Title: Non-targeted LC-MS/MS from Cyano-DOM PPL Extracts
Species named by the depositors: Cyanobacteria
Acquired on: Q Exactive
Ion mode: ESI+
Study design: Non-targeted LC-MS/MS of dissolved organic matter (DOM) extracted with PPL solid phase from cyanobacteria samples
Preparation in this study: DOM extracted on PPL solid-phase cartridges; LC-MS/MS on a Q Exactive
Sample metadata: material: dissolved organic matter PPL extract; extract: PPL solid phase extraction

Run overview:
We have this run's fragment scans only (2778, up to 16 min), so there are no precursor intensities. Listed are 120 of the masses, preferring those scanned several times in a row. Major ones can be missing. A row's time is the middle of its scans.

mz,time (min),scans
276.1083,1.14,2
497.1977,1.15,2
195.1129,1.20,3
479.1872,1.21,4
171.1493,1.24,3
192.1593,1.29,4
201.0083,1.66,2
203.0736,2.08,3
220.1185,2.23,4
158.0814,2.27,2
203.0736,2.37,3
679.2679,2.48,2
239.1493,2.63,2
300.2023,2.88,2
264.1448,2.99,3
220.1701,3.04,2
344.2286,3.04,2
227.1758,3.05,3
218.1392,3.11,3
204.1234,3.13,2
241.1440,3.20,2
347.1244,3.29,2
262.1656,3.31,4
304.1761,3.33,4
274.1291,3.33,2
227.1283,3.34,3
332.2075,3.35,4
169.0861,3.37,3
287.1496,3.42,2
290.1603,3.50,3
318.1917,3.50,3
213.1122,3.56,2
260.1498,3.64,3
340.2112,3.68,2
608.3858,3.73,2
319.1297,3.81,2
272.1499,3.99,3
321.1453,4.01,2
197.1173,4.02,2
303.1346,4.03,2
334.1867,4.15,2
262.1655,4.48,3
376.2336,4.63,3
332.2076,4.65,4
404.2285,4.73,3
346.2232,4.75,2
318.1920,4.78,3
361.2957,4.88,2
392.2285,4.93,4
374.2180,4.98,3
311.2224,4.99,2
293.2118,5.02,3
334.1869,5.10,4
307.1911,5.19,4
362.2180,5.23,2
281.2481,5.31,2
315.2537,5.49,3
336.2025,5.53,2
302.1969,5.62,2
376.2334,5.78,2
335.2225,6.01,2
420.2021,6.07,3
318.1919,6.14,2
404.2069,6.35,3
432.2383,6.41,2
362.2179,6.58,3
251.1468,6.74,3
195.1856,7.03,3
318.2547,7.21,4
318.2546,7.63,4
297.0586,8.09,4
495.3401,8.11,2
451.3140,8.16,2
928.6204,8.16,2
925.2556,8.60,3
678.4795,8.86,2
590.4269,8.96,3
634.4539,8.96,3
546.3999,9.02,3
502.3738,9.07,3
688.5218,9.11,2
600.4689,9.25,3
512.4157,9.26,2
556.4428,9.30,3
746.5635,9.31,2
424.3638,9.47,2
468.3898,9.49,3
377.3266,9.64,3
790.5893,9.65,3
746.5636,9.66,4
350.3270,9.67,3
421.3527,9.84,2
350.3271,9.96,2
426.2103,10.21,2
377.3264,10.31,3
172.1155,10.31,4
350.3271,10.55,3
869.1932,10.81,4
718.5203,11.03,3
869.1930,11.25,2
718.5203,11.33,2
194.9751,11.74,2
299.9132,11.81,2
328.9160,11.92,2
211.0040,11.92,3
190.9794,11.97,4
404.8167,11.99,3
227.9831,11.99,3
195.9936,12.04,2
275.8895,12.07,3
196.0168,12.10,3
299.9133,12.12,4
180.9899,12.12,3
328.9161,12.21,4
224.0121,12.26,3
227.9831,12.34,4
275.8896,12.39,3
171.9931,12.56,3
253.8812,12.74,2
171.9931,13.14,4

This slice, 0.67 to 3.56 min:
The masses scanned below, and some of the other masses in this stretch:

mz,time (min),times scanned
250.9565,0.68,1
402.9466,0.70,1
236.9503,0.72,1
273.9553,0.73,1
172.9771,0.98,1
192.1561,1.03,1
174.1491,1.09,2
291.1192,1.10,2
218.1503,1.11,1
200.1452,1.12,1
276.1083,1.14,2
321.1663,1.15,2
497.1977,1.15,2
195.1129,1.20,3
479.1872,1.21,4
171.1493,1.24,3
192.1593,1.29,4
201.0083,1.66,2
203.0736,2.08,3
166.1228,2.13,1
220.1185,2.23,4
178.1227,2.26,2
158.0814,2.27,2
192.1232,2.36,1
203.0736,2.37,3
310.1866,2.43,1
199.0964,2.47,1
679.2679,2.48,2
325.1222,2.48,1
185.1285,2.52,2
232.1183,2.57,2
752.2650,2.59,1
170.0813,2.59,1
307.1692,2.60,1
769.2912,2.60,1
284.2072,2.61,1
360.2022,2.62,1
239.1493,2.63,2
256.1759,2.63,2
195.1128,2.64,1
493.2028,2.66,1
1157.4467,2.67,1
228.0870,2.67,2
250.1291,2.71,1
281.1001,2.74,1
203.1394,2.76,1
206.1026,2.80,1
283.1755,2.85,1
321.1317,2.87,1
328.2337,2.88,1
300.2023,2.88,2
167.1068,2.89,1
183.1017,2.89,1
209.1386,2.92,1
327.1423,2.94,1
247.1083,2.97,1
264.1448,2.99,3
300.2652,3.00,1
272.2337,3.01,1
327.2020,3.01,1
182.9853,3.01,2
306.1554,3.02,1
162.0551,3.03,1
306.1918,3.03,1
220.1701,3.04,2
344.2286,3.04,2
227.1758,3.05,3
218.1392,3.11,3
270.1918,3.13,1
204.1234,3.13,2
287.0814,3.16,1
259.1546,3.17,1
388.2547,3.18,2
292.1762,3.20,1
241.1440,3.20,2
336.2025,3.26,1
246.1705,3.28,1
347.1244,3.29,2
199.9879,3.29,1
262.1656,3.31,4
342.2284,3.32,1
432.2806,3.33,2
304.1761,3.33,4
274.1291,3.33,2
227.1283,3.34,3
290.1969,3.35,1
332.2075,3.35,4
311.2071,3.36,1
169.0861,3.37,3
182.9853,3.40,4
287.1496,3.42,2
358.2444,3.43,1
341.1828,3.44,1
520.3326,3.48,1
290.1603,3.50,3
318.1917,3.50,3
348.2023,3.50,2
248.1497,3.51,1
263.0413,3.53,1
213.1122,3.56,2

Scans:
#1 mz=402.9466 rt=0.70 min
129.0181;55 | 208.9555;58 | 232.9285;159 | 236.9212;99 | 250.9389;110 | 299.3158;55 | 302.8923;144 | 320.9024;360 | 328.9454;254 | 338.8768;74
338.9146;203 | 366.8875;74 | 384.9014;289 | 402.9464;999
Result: Likely inorganic or metal-containing ion.

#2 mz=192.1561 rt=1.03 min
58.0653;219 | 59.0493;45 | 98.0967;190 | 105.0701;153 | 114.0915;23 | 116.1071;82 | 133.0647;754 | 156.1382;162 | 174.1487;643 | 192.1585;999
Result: Not annotated.

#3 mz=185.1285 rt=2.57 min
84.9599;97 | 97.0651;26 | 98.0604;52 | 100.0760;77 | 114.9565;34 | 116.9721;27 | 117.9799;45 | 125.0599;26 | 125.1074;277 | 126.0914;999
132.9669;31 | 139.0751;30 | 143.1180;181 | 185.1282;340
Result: [M+H]+ of C9H16N2O2; best candidate, uncertain: N-[3-(2-oxopyrrolidin-1-yl)propyl]acetamide, CC(=O)NCCCN1CCCC1=O.
Peak assignments:
185.1282 C9H17N2O2+ precursor
143.1180 C7H15N2O+
126.0914 C7H12NO+
125.1074 C7H13N2+
100.0760 C5H10NO+
98.0604 C5H8NO+
Candidates for C9H16N2O2 [M+H]+, with the chance of each:
N-[3-(2-oxopyrrolidin-1-yl)propyl]acetamide, CC(=O)NCCCN1CCCC1=O (64%)
none of these (36%)

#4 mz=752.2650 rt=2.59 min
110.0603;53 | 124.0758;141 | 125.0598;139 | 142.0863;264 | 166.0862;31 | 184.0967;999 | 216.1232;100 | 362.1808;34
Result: Small ions: 142.0863 C7H12NO2+, 125.0598 C7H9O2+, 124.0758 C7H10NO+, 110.0603 C6H8NO+. Formula candidates: C28H50NO20S+, score 0.50; C24H50NO25+, score 0.49.

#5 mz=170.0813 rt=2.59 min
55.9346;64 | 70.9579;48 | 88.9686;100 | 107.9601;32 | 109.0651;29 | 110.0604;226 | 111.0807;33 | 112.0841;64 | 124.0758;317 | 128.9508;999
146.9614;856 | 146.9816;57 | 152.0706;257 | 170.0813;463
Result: Composition C8H12NO3+; not identified further. Much of the strong signal is not assigned to this ion.

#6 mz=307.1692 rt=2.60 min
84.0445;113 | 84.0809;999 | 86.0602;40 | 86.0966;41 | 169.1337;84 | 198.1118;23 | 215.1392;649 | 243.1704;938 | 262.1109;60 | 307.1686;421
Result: Formula candidates: C13H27N2O4S+, score 0.85. If right, neutral C13H26N2O4S, [M+H]+. If C13H27N2O4S+: fragments: 262.1109 C11H20NO4S+, 243.1704 C12H23N2O3+, 215.1392 C10H19N2O3+, 169.1337 C9H17N2O+, 86.0966 C5H12N+, 84.0809 C5H10N+, 84.0445 C4H6NO+.

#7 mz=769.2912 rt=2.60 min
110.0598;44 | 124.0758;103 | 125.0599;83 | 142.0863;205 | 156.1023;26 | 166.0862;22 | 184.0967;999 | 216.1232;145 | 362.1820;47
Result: Small ions: 142.0863 C7H12NO2+, 125.0599 C7H9O2+, 124.0758 C7H10NO+.

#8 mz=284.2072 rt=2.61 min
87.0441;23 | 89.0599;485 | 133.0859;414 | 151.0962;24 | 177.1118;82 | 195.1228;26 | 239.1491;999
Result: [M+NH4]+ of C12H26O6; best candidate, uncertain: 3,6,9,12,15-Pentaoxaheptadecan-1-ol, CCOCCOCCOCCOCCOCCO. Class: Organooxygen compounds.
Peak assignments:
239.1491 C10H23O6+
133.0859 C6H13O3+
89.0599 C4H9O2+
Candidates for C12H26O6 [M+NH4]+, with the chance of each:
3,6,9,12,15-Pentaoxaheptadecan-1-ol, CCOCCOCCOCCOCCOCCO (54%)
none of these (46%)

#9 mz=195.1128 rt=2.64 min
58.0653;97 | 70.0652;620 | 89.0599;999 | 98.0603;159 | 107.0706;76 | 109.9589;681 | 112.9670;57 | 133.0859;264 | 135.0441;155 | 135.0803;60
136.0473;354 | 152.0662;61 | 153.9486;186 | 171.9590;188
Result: Small ions: 98.0603 C5H8NO+, 89.0599 C4H9O2+, 70.0652 C4H8N+, 58.0653 C3H8N+.

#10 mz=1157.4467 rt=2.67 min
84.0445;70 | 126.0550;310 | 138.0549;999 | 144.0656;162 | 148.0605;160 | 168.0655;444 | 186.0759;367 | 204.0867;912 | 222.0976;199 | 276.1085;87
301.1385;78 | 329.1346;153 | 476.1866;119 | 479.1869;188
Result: C44H74N6NaO28+; most likely C22H37N3O14 as [2M+Na]+. No structure assigned. This ion alone may not settle the call.
Peak assignments:
222.0976 C8H16NO6+
168.0655 C8H10NO3+
144.0656 C6H10NO3+
138.0549 C7H8NO2+
126.0550 C6H8NO2+
84.0445 C4H6NO+

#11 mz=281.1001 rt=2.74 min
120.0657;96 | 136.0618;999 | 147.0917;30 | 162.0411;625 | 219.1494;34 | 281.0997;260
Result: [M+H]+ of C10H12N6O4; best candidate, uncertain: 3-hydroxy-2-(7H-purin-6-ylcarbamoylamino)butanoic acid, CC(O)C(NC(=O)Nc1ncnc2nc[nH]c12)C(=O)O.
Peak assignments:
281.0997 C10H13N6O4+ precursor
162.0411 C6H4N5O+
136.0618 C5H6N5+
120.0657 C4H10NO3+
Candidates for C10H12N6O4 [M+H]+, with the chance of each:
3-hydroxy-2-(7H-purin-6-ylcarbamoylamino)butanoic acid, CC(O)C(NC(=O)Nc1ncnc2nc[nH]c12)C(=O)O (66%)
none of these (34%)

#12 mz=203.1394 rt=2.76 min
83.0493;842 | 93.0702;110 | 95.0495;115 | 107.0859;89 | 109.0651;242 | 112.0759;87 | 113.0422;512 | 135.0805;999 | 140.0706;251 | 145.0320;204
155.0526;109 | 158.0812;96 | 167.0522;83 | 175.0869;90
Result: Best ion formula, uncertain: C9H19N2O3+.

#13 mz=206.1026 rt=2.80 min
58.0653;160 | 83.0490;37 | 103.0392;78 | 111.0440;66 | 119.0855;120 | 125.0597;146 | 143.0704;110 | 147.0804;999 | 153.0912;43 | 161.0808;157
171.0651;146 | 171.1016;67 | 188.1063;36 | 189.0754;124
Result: C8H16NO5+; most likely C8H12O5 as [M+NH4]+. No structure assigned.

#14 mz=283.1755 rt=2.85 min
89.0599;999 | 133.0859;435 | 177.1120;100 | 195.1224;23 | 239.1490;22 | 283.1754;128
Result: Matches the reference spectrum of Hexaethylene glycol. Formula C12H26O7, ion [M+H]+, structure OCCOCCOCCOCCOCCOCCO. Class: Organic oxygen compounds > Organooxygen compounds.
Peak assignments:
283.1754 C12H27O7+ precursor
239.1490 C10H23O6+
195.1224 C8H19O5+ (piece *OCCOCCOCCOCCO)
177.1120 C8H17O4+ (piece *CCOCCOCCOCCO)
133.0859 C6H13O3+ (piece *CCOCCOCCO)
89.0599 C4H9O2+ (piece *CCOCCO)

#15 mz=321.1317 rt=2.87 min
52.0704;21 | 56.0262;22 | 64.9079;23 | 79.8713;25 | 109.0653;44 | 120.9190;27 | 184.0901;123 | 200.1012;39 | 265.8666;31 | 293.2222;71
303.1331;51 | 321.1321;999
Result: Comes out with scan 14, and together they fit one molecule, C12H26O7, as [M+H]+ there and [M+K]+ here. That would make the ion C12H26KO7+.

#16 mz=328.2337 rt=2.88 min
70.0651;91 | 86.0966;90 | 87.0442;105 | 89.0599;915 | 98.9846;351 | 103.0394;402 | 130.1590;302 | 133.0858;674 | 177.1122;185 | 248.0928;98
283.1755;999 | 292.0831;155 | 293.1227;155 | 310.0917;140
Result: Best ion formula, uncertain: C14H34NO7+. This scan alone may not settle the call.
Peak assignments:
283.1755 C12H27O7+
177.1122 C8H17O4+
133.0858 C6H13O3+
103.0394 C4H7O3+
89.0599 C4H9O2+
87.0442 C4H7O2+

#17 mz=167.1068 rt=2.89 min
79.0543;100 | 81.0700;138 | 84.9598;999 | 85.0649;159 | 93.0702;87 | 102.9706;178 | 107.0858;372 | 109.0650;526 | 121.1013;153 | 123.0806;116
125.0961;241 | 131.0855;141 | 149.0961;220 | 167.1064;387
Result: C10H15O2+; most likely C10H14O2 as [M+H]+. No structure assigned.
Peak assignments:
167.1064 C10H15O2+ precursor
149.0961 C10H13O+
131.0855 C10H11+
125.0961 C8H13O+
123.0806 C8H11O+
121.1013 C9H13+
109.0650 C7H9O+
107.0858 C8H11+
93.0702 C7H9+
85.0649 C5H9O+
81.0700 C6H9+
79.0543 C6H7+

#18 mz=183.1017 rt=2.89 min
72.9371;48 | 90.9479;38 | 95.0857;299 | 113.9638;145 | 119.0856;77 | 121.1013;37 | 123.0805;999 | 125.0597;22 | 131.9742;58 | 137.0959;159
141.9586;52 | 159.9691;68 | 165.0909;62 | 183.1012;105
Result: C10H15O3+; most likely C10H14O3 as [M+H]+. No structure assigned.
Peak assignments:
183.1012 C10H15O3+ precursor
165.0909 C10H13O2+
137.0959 C9H13O+
123.0805 C8H11O+
119.0856 C9H11+
95.0857 C7H11+

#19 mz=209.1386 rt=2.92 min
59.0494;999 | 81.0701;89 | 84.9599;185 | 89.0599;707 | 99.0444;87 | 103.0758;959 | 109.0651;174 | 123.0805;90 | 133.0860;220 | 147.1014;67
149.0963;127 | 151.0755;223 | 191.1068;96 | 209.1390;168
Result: [M+H]+ of C9H20O5; a weak lead is COCCOCCOCCOCCO or something close to it.
Peak assignments:
209.1390 C9H21O5+ precursor
147.1014 C7H15O3+
133.0860 C6H13O3+
123.0805 C8H11O+
109.0651 C7H9O+
103.0758 C5H11O2+
99.0444 C5H7O2+
89.0599 C4H9O2+
81.0701 C6H9+
59.0494 C3H7O+
Candidates for C9H20O5 [M+H]+, with the chance of each:
COCCOCCOCCOCCO (42%)
none of these (58%)

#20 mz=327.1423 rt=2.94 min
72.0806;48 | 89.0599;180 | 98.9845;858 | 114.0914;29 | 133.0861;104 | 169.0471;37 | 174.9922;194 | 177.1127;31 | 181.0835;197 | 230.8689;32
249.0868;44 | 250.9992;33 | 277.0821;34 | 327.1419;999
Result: C14H24NaO7+; most likely C14H24O7 as [M+Na]+. No structure assigned.
Peak assignments:
327.1419 C14H24NaO7+ precursor
181.0835 C8H14NaO3+
169.0471 C6H10NaO4+
133.0861 C6H13O3+
89.0599 C4H9O2+

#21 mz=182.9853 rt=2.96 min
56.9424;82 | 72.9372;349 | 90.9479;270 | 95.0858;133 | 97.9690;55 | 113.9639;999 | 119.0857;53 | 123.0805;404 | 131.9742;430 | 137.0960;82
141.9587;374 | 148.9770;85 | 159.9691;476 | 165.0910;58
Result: Likely inorganic or metal-containing ion.

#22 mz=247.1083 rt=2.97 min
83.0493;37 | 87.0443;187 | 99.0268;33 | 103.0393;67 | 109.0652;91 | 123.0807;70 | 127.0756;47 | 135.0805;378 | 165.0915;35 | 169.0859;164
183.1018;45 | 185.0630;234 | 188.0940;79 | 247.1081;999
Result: Best ion formula, uncertain: C13H15N2O3+.
Peak assignments:
247.1081 C13H15N2O3+ precursor
188.0940 C11H12N2O+•
169.0859 C9H13O3+
165.0915 C10H13O2+
135.0805 C9H11O+
127.0756 C7H11O2+
123.0807 C8H11O+
109.0652 C7H9O+
103.0393 C4H7O3+
87.0443 C4H7O2+
83.0493 C5H7O+

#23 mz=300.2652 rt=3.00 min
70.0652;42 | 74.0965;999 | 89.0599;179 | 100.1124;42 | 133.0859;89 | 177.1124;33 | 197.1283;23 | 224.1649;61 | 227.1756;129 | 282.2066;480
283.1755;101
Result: Small ions: 89.0599 C4H9O2+, 74.0965 C4H12N+.

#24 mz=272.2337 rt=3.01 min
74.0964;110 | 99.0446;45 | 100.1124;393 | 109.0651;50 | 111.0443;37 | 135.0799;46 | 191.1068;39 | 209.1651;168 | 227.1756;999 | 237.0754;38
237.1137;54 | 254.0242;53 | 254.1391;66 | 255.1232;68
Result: Best ion formula, uncertain: C14H30N3O2+. The call may need more than this one scan.
Peak assignments:
227.1756 C12H23N2O2+
209.1651 C12H21N2O+
135.0799 C9H11O+
109.0651 C7H9O+
100.1124 C6H14N+
99.0446 C5H7O2+
74.0964 C4H12N+

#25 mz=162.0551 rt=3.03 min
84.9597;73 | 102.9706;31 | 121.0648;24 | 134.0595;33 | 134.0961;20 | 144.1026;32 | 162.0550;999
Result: Best ion formula, uncertain: C9H8NO2+. This scan alone may not settle the call.

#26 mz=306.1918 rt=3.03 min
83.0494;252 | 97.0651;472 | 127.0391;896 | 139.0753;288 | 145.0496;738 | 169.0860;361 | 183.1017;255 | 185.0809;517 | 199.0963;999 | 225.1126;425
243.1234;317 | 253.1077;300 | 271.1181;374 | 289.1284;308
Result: Best ion formula, uncertain: C14H28NO6+.
Peak assignments:
243.1234 C12H19O5+
225.1126 C12H17O4+
145.0496 C6H9O4+
139.0753 C8H11O2+
127.0391 C6H7O3+
97.0651 C6H9O+
83.0494 C5H7O+

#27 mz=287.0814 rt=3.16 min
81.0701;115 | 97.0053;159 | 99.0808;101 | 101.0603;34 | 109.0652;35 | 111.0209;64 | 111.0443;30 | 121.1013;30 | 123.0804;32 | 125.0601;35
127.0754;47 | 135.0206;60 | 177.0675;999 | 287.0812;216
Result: Likely CCC1(COP(C)(=O)OC)COP(C)(=O)OC1 (C9H20O6P2, [M+H]+). Class: Organooxygen compounds.
Peak assignments:
287.0812 C9H21O6P2+ precursor
177.0675 C7H14O3P+ (piece *CC1(CC)COP(C)(=O)OC1)
135.0206 C4H8O3P+
127.0754 C7H11O2+
111.0209 C2H8O3P+
99.0808 C6H11O+
97.0053 CH6O3P+
81.0701 C6H9+
Candidates for C9H20O6P2 [M+H]+, with the chance of each:
CCC1(COP(C)(=O)OC)COP(C)(=O)OC1 (75%)
none of these (25%)

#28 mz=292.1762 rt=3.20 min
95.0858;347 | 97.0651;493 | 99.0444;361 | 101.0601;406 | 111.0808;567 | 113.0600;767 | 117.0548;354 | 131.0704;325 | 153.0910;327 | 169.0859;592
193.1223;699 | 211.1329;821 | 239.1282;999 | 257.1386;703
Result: C13H26NO6+; most likely C13H22O6 as [M+NH4]+. No structure assigned.
Peak assignments:
257.1386 C13H21O5+
239.1282 C13H19O4+
211.1329 C12H19O3+
193.1223 C12H17O2+
153.0910 C9H13O2+
131.0704 C6H11O3+
117.0548 C5H9O3+
113.0600 C6H9O2+
111.0808 C7H11O+
101.0601 C5H9O2+
99.0444 C5H7O2+
97.0651 C6H9O+
95.0858 C7H11+

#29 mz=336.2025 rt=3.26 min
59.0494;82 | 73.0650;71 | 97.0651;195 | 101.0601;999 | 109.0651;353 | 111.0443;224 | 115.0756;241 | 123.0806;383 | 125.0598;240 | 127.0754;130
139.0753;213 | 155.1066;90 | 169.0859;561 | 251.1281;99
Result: C15H30NO7+; most likely C15H26O7 as [M+NH4]+. No structure assigned.
Peak assignments:
251.1281 C14H19O4+
169.0859 C9H13O3+
155.1066 C9H15O2+
139.0753 C8H11O2+
127.0754 C7H11O2+
125.0598 C7H9O2+
123.0806 C8H11O+
115.0756 C6H11O2+
111.0443 C6H7O2+
109.0651 C7H9O+
101.0601 C5H9O2+
97.0651 C6H9O+
73.0650 C4H9O+
59.0494 C3H7O+

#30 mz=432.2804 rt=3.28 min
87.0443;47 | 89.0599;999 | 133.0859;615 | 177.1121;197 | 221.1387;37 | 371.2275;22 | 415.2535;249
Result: Likely Nonaethylene glycol, OCCOCCOCCOCCOCCOCCOCCOCCOCCO (C18H38O10, [M+NH4]+). Class: Organooxygen compounds.
Peak assignments:
415.2535 C18H39O10+
177.1121 C8H17O4+ (piece *CCOCCOCCOCCO)
133.0859 C6H13O3+ (piece *CCOCCOCCO)
89.0599 C4H9O2+ (piece *CCOCCO)
87.0443 C4H7O2+
Candidates for C18H38O10 [M+NH4]+, with the chance of each:
Nonaethylene glycol, OCCOCCOCCOCCOCCOCCOCCOCCOCCO (88%)
none of these (12%)

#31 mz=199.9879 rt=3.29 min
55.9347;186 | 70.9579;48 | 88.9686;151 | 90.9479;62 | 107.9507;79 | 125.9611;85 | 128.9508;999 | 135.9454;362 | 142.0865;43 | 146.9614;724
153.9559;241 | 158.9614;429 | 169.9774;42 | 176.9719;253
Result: Likely inorganic or metal-containing ion.

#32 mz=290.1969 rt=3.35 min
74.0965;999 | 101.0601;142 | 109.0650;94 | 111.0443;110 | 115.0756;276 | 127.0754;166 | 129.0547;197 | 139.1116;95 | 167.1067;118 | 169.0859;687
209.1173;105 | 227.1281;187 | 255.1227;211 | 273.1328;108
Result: Best ion formula, uncertain: C14H28NO5+.
Peak assignments:
227.1281 C12H19O4+
209.1173 C12H17O3+
139.1116 C9H15O+
129.0547 C6H9O3+
127.0754 C7H11O2+
115.0756 C6H11O2+
111.0443 C6H7O2+
109.0650 C7H9O+
101.0601 C5H9O2+

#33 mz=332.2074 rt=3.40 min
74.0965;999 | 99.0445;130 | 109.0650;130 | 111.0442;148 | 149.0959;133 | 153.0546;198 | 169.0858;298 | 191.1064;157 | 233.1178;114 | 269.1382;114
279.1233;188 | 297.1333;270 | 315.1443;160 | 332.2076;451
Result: Composition C16H30NO6+; not identified further. This scan alone may not settle the call.
Peak assignments:
332.2076 C16H30NO6+ precursor
269.1382 C14H21O5+
233.1178 C14H17O3+
169.0858 C9H13O3+
153.0546 C8H9O3+
149.0959 C10H13O+
111.0442 C6H7O2+
109.0650 C7H9O+
99.0445 C5H7O2+

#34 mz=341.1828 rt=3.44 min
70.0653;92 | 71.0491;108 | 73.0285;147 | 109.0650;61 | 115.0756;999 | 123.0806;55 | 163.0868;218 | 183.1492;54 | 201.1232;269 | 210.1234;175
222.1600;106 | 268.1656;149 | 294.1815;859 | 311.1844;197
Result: Small ions: 123.0806 C8H11O+, 115.0756 C6H11O2+, 109.0650 C7H9O+, 73.0285 C3H5O2+, 71.0491 C4H7O+, 70.0653 C4H8N+. Formula candidates: C15H25N4O5+, score 0.43.

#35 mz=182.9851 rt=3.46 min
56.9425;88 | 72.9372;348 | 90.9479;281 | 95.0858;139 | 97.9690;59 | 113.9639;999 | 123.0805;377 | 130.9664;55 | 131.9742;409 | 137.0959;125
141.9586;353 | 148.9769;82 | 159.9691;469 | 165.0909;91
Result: Likely inorganic or metal-containing ion.

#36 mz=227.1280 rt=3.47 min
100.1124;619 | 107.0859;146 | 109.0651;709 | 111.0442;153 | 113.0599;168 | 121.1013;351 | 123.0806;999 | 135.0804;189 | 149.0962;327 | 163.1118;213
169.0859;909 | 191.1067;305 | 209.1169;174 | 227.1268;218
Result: C12H19O4+; most likely C12H18O4 as [M+H]+. No structure assigned.
Peak assignments:
227.1268 C12H19O4+ precursor
209.1169 C12H17O3+
191.1067 C12H15O2+
169.0859 C9H13O3+
163.1118 C11H15O+
149.0962 C10H13O+
135.0804 C9H11O+
123.0806 C8H11O+
121.1013 C9H13+
113.0599 C6H9O2+
111.0442 C6H7O2+
109.0651 C7H9O+
107.0859 C8H11+

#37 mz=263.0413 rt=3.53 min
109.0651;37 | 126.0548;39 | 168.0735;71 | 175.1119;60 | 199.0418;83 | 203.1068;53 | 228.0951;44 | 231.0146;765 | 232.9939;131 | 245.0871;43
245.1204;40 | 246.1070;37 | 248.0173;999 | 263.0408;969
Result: C10H15O4S2+; most likely C10H14O4S2 as [M+H]+. No structure assigned.
Peak assignments:
263.0408 C10H15O4S2+ precursor
248.0173 C9H12O4S2+•
232.9939 C8H9O4S2+
231.0146 C9H11O3S2+
199.0418 C9H11O3S+

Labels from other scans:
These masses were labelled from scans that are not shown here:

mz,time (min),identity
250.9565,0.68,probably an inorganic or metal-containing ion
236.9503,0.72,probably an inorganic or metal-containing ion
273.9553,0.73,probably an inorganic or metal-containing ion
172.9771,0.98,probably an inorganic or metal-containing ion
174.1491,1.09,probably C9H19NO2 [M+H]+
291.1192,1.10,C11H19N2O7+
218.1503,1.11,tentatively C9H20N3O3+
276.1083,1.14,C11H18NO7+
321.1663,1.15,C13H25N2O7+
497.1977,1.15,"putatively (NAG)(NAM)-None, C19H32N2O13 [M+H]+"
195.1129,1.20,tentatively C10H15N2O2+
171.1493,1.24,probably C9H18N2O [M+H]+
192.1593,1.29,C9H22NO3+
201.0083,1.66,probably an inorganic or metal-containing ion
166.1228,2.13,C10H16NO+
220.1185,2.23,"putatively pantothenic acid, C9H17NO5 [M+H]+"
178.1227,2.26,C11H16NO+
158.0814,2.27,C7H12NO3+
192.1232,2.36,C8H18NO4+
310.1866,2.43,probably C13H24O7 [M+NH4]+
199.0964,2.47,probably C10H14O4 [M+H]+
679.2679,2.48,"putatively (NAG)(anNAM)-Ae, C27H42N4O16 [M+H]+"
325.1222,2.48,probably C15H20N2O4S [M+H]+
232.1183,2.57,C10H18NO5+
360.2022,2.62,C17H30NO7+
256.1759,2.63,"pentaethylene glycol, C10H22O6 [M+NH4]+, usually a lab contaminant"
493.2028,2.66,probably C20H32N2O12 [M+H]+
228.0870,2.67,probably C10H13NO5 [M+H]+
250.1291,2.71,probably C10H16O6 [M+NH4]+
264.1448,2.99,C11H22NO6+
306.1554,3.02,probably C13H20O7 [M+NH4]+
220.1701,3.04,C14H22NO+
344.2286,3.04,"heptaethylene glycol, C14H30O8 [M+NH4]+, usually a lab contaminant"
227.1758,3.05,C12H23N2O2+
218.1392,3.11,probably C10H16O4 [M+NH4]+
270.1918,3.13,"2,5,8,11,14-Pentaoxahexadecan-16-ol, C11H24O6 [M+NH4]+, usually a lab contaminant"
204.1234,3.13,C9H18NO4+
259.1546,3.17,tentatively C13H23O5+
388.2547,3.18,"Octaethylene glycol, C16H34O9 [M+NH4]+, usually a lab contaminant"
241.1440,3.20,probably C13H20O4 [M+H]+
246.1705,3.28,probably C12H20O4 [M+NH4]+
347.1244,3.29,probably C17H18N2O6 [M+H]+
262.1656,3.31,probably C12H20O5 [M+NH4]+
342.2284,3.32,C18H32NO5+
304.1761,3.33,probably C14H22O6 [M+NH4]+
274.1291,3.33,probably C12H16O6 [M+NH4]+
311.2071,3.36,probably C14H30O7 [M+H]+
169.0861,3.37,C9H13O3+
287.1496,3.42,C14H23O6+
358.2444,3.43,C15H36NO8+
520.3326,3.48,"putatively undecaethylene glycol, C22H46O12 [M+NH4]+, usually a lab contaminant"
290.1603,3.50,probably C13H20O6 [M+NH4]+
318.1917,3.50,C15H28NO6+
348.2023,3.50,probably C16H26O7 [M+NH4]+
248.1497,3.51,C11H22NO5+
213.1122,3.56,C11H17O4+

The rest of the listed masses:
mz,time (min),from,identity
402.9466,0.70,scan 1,probably an inorganic or metal-containing ion
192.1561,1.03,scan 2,unknown
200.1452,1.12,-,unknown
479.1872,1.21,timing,probably [M+H-H2O]+ of the molecule that gives 497.1977 (putatively (NAG)(NAM)-None)
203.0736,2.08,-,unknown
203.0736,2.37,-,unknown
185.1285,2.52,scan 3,"tentatively N-[3-(2-oxopyrrolidin-1-yl)propyl]acetamide, C9H16N2O2 [M+H]+"
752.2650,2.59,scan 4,unknown
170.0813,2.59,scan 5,probably C8H12NO3+ (the spectrum may be mixed)
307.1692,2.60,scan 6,unknown
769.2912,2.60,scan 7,unknown
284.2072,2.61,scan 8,"tentatively 3,6,9,12,15-Pentaoxaheptadecan-1-ol, C12H26O6 [M+NH4]+, usually a lab contaminant"
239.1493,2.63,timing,"probably [M+H]+ of the molecule that gives 256.1759 (pentaethylene glycol), usually a lab contaminant"
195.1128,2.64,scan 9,unknown
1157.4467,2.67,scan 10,probably C22H37N3O14 [2M+Na]+
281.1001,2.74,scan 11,"tentatively 3-hydroxy-2-(7H-purin-6-ylcarbamoylamino)butanoic acid, C10H12N6O4 [M+H]+"
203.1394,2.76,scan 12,tentatively C9H19N2O3+
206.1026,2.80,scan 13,probably C8H12O5 [M+NH4]+
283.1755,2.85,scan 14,"putatively Hexaethylene glycol, C12H26O7 [M+H]+, usually a lab contaminant"
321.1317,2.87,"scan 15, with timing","probably [M+K]+ of the molecule that gives 283.1755 (putatively Hexaethylene glycol), usually a lab contaminant"
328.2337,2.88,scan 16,tentatively C14H34NO7+
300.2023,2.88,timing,"probably [M+NH4]+ of the molecule that gives 283.1755 (putatively Hexaethylene glycol), usually a lab contaminant"
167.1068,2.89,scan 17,probably C10H14O2 [M+H]+
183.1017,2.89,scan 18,probably C10H14O3 [M+H]+
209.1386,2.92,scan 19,"tentatively COCCOCCOCCOCCO or an isomer, C9H20O5 [M+H]+, usually a lab contaminant"
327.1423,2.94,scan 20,probably C14H24O7 [M+Na]+
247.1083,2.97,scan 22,tentatively C13H15N2O3+
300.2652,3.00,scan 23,unknown
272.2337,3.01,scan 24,tentatively C14H30N3O2+
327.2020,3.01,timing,"probably [M+H]+ of the molecule that gives 344.2286 (heptaethylene glycol), usually a lab contaminant"
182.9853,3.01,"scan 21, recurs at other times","probably an inorganic or metal-containing ion (perhaps background, or a peak's tail)"
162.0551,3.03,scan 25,tentatively C9H8NO2+
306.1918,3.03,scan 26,tentatively C14H28NO6+
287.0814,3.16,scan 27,"likely CCC1(COP(C)(=O)OC)COP(C)(=O)OC1, C9H20O6P2 [M+H]+, usually a lab contaminant"
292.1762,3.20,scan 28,probably C13H22O6 [M+NH4]+
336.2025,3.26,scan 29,probably C15H26O7 [M+NH4]+
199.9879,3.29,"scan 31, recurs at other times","probably an inorganic or metal-containing ion (perhaps background, or a peak's tail)"
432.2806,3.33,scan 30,"likely Nonaethylene glycol, C18H38O10 [M+NH4]+, usually a lab contaminant"
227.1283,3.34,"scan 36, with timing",probably [M+H-H2O]+ of the molecule that gives 262.1656 (C12H20O5)
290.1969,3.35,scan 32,tentatively C14H28NO5+
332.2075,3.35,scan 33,probably C16H30NO6+
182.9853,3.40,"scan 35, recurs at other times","probably an inorganic or metal-containing ion (perhaps background, or a peak's tail)"
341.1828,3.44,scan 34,unknown
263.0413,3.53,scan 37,probably C10H14O4S2 [M+H]+

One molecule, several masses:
- At 1.15 min, 2 masses probably come from one molecule, putatively (NAG)(NAM)-None (C19H32N2O13): 497.1977 [M+H]+ and 479.1872 [M+H-H2O]+.
- At 2.63 min, 2 masses probably come from one molecule, pentaethylene glycol (C10H22O6), usually a lab contaminant: 256.1759 [M+NH4]+ and 239.1493 [M+H]+.
- At 2.85 min, 3 masses probably come from one molecule, putatively Hexaethylene glycol (C12H26O7), usually a lab contaminant: 283.1755 [M+H]+, 300.2023 [M+NH4]+ and 321.1317 [M+K]+.
- At 3.04 min, 2 masses probably come from one molecule, heptaethylene glycol (C14H30O8), usually a lab contaminant: 344.2286 [M+NH4]+ and 327.2020 [M+H]+.
- At 3.31 min, 2 masses probably come from one molecule, C12H20O5: 262.1656 [M+NH4]+ and 227.1283 [M+H-H2O]+.